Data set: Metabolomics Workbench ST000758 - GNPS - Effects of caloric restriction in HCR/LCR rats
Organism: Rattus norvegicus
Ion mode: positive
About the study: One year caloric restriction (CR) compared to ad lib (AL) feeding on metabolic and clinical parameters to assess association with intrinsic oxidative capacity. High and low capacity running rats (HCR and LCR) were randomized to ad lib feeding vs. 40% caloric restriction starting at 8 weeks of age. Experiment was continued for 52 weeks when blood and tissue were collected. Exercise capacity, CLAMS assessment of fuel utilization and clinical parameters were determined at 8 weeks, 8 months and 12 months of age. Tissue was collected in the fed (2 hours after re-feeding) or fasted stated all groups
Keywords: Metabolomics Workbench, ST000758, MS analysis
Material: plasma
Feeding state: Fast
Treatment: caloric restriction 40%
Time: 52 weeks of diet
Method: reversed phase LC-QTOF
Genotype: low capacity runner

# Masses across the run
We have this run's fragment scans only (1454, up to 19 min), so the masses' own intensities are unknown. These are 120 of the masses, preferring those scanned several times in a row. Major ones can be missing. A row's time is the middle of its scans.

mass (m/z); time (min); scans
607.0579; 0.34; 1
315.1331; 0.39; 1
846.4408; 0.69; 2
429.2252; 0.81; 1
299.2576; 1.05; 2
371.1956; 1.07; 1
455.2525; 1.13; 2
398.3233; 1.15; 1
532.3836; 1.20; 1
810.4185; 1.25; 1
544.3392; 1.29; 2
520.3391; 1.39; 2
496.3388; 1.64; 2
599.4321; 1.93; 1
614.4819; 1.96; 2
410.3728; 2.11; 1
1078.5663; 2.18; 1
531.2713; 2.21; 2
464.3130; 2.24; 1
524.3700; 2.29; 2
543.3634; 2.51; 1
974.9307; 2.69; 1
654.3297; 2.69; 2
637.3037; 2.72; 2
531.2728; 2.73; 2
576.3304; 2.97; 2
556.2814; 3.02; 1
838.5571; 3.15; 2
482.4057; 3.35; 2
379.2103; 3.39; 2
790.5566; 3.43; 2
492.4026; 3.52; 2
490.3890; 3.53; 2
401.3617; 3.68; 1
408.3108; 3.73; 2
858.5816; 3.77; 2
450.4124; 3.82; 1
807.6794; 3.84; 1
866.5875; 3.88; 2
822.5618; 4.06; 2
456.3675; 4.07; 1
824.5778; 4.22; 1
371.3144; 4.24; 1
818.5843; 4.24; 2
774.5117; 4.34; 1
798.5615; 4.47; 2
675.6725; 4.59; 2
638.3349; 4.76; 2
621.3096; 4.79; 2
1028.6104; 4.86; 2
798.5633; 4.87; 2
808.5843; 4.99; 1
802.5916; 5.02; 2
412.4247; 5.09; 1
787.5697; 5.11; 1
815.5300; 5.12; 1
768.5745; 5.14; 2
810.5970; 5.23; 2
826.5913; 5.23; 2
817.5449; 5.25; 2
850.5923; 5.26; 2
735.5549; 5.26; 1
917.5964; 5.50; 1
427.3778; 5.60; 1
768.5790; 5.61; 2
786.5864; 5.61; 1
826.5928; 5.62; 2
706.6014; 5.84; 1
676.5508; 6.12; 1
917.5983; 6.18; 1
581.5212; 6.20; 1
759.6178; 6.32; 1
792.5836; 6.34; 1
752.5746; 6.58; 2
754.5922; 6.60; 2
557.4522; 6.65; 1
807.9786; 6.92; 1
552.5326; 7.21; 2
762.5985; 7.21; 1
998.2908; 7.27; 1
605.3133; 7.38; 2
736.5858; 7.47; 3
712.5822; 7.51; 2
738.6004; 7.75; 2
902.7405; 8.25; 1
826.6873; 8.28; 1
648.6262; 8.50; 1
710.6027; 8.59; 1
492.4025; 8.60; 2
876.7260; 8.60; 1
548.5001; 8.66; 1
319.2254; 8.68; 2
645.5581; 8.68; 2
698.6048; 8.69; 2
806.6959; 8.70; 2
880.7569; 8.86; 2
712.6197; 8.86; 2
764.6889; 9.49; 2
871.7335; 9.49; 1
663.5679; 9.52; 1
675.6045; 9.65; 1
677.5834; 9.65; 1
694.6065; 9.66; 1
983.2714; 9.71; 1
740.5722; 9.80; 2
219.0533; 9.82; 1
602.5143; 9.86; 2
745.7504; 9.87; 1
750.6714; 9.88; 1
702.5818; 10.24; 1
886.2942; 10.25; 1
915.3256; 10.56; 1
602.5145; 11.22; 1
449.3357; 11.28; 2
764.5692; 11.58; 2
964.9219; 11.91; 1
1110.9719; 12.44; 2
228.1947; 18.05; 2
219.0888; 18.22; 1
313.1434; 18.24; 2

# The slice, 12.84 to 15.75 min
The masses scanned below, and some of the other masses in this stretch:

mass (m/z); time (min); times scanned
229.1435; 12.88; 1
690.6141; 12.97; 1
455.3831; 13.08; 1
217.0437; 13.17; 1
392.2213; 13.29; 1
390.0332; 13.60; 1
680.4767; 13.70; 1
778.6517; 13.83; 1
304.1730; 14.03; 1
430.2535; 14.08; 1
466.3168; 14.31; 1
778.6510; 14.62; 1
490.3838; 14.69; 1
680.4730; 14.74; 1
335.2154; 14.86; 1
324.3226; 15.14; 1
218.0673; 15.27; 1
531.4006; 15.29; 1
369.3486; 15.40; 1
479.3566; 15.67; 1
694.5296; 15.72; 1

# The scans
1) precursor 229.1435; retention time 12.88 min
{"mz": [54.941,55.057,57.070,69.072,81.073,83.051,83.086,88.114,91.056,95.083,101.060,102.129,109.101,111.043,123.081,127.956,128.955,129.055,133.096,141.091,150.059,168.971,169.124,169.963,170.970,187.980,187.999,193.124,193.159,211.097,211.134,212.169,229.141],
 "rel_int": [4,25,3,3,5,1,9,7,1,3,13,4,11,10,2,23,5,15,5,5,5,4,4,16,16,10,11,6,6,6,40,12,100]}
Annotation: Losses from the precursor: H2O to 211.134, 2 H2O to 193.124, C6H10O4 to 83.086. Small ions: 169.124 C10H17O2+, 109.101 C8H13+, 83.086 C6H11+, 57.070 C4H9+. No confident formula. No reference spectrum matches.

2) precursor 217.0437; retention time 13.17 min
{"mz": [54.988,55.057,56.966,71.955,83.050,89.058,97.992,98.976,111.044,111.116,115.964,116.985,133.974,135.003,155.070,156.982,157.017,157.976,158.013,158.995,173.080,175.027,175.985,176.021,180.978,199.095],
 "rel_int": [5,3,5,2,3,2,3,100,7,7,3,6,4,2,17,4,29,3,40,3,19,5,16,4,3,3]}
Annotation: Likely calcium adduct ion: CaC4H14N2O4Na+. (p = 0.58)

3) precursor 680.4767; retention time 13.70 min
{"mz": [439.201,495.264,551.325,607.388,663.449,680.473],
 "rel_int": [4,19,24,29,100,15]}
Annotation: Losses from the precursor: NH3 to 663.449. Likely Tris(2,4-di-tert-butylphenyl)phosphate, CC(C)(C)c1ccc(OP(=O)(Oc2ccc(C(C)(C)C)cc2C(C)(C)C)Oc2ccc(C(C)(C)C)cc2C(C)(C)C)c(C(C)(C)C)c1 or a close isomer (C42H63O4P, [M+NH4]+). (p = 0.78).
Chance of each structure for C42H63O4P [M+NH4]+: Tris(2,4-di-tert-butylphenyl)phosphate, CC(C)(C)c1ccc(OP(=O)(Oc2ccc(C(C)(C)C)cc2C(C)(C)C)Oc2ccc(C(C)(C)C)cc2C(C)(C)C)c(C(C)(C)C)c1 36%; tris(3,5-ditert-butylphenyl) phosphate, CC(C)(C)c1cc(OP(=O)(Oc2cc(C(C)(C)C)cc(C(C)(C)C)c2)Oc2cc(C(C)(C)C)cc(C(C)(C)C)c2)cc(C(C)(C)C)c1 4%; not listed 60%

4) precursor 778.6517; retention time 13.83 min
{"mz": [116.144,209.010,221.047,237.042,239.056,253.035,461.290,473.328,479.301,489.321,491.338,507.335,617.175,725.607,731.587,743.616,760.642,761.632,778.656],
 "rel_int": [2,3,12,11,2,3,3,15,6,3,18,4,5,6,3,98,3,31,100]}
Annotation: Losses from the precursor: NH3 to 761.632, H2O + NH3 to 743.616. Best ion formula, uncertain: C47H88NO7+. The call may need more than this one scan. (p = 0.51)

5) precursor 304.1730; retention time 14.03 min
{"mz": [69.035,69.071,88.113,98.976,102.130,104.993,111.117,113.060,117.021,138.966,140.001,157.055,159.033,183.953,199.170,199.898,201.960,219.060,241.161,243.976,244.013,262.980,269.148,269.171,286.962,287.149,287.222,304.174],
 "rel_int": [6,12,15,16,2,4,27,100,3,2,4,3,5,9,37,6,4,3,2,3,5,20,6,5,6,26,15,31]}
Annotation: Losses from the precursor: NH3 to 287.149. Best ion formula, uncertain: C15H22N5O2+. The call may need more than this one scan. (p = 0.65).
Chance of each structure for C15H21N5O2 [M+H]+: N=C(N)NCCCC1NC(=O)C(Cc2ccccc2)NC1=O 48%; not listed 52%

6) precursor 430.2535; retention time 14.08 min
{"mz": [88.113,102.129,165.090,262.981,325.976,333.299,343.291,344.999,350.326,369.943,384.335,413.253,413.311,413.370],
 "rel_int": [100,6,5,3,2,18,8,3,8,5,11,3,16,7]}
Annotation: Small ions: 102.129 C6H16N+, 88.113 C5H14N+. No confident formula. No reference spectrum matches.

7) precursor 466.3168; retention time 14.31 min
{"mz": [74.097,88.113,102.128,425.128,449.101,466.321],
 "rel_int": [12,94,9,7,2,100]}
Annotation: Small ions: 102.128 C6H16N+, 88.113 C5H14N+, 74.097 C4H12N+. Tentative formulas, best first: C23H48NO6S+ 0.22. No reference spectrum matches.

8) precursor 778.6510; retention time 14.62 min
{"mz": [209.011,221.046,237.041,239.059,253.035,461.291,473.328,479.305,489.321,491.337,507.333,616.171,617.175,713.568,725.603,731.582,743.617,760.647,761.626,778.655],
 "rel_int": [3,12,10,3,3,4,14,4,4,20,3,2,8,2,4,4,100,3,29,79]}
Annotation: Losses from the precursor: NH3 to 761.626, H2O + NH3 to 743.617. No confident formula. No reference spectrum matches.

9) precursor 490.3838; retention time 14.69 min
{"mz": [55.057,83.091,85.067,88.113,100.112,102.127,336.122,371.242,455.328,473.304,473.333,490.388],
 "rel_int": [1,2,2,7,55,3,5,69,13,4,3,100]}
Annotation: Small ions: 100.112 C6H14N+, 88.113 C5H14N+. No confident formula. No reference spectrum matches.

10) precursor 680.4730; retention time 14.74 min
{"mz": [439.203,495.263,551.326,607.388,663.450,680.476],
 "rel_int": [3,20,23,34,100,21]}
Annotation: Losses from the precursor: NH3 to 663.450. Assigned product ions: 663.450 C42H64O4P+, 607.388 C38H56O4P+, 551.326 C34H48O4P+, 495.263 C30H40O4P+. Likely Tris(2,4-di-tert-butylphenyl)phosphate, CC(C)(C)c1ccc(OP(=O)(Oc2ccc(C(C)(C)C)cc2C(C)(C)C)Oc2ccc(C(C)(C)C)cc2C(C)(C)C)c(C(C)(C)C)c1 or a close isomer (C42H63O4P, [M+NH4]+). (p = 0.78).
Chance of each structure for C42H63O4P [M+NH4]+: Tris(2,4-di-tert-butylphenyl)phosphate, CC(C)(C)c1ccc(OP(=O)(Oc2ccc(C(C)(C)C)cc2C(C)(C)C)Oc2ccc(C(C)(C)C)cc2C(C)(C)C)c(C(C)(C)C)c1 36%; tris(3,5-ditert-butylphenyl) phosphate, CC(C)(C)c1cc(OP(=O)(Oc2cc(C(C)(C)C)cc(C(C)(C)C)c2)Oc2cc(C(C)(C)C)cc(C(C)(C)C)c2)cc(C(C)(C)C)c1 4%; not listed 60%

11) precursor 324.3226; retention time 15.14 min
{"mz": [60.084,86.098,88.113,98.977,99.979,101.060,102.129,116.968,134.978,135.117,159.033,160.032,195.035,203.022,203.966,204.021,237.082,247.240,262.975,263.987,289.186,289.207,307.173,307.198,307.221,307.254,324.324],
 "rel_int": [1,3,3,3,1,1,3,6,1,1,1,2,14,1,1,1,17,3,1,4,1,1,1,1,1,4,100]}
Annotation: Small ions: 102.129 C6H16N+, 86.098 C5H12N+. Commonly read as 86.098 (leucine or isoleucine immonium), though other structures fit. No confident formula. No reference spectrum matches.

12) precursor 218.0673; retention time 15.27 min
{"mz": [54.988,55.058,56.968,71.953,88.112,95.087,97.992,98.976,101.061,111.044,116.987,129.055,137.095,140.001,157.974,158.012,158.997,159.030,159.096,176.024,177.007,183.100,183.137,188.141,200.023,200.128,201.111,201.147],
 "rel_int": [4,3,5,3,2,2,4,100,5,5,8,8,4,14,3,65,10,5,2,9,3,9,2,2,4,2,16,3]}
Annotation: Likely calcium adduct ion: CaC7H16NO4+. (p = 0.62)

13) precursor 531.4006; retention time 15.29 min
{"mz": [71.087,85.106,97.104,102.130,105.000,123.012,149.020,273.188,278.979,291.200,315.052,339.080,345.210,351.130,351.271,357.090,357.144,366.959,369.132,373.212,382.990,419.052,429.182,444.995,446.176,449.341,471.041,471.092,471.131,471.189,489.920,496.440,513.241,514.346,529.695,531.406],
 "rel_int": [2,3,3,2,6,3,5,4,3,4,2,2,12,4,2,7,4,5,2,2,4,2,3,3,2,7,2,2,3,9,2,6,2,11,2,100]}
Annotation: Fragments: 449.341 C31H45O2+, 71.087 C5H11+. Best ion formula, uncertain: C33H55O5+.

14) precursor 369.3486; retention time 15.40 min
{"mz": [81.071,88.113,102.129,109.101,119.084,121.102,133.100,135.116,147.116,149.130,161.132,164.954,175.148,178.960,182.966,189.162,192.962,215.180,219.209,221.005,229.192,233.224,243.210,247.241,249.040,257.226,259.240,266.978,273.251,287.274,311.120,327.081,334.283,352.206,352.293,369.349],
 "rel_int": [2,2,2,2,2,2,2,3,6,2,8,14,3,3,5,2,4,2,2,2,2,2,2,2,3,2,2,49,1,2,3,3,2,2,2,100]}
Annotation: Best ion formula, uncertain: C27H45+. The call may need more than this one scan.

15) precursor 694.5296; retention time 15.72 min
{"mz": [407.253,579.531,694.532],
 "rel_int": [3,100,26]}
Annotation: Best ion formula, uncertain: C37H77NO8P+.

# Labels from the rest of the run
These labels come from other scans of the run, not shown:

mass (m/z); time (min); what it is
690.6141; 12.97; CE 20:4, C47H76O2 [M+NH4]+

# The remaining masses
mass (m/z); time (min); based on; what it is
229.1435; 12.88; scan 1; not assigned
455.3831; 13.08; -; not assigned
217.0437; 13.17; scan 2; probably a calcium adduct ion
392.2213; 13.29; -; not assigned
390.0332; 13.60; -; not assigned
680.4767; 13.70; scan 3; likely Tris(2,4-di-tert-butylphenyl)phosphate or an isomer, C42H63O4P [M+NH4]+, usually a lab contaminant
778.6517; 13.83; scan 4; tentatively C47H88NO7+
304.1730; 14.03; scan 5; tentatively C15H22N5O2+
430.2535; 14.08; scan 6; not assigned
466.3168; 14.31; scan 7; not assigned
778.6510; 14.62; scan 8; not assigned
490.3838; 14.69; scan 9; not assigned
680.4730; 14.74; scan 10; likely Tris(2,4-di-tert-butylphenyl)phosphate or an isomer, C42H63O4P [M+NH4]+, usually a lab contaminant
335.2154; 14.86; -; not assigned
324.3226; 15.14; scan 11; not assigned
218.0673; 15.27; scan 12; probably a calcium adduct ion
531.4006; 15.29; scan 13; tentatively C33H55O5+
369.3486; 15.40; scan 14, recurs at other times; tentatively C27H45+ (perhaps background, or a peak's tail)
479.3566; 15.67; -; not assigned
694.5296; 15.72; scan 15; tentatively C37H77NO8P+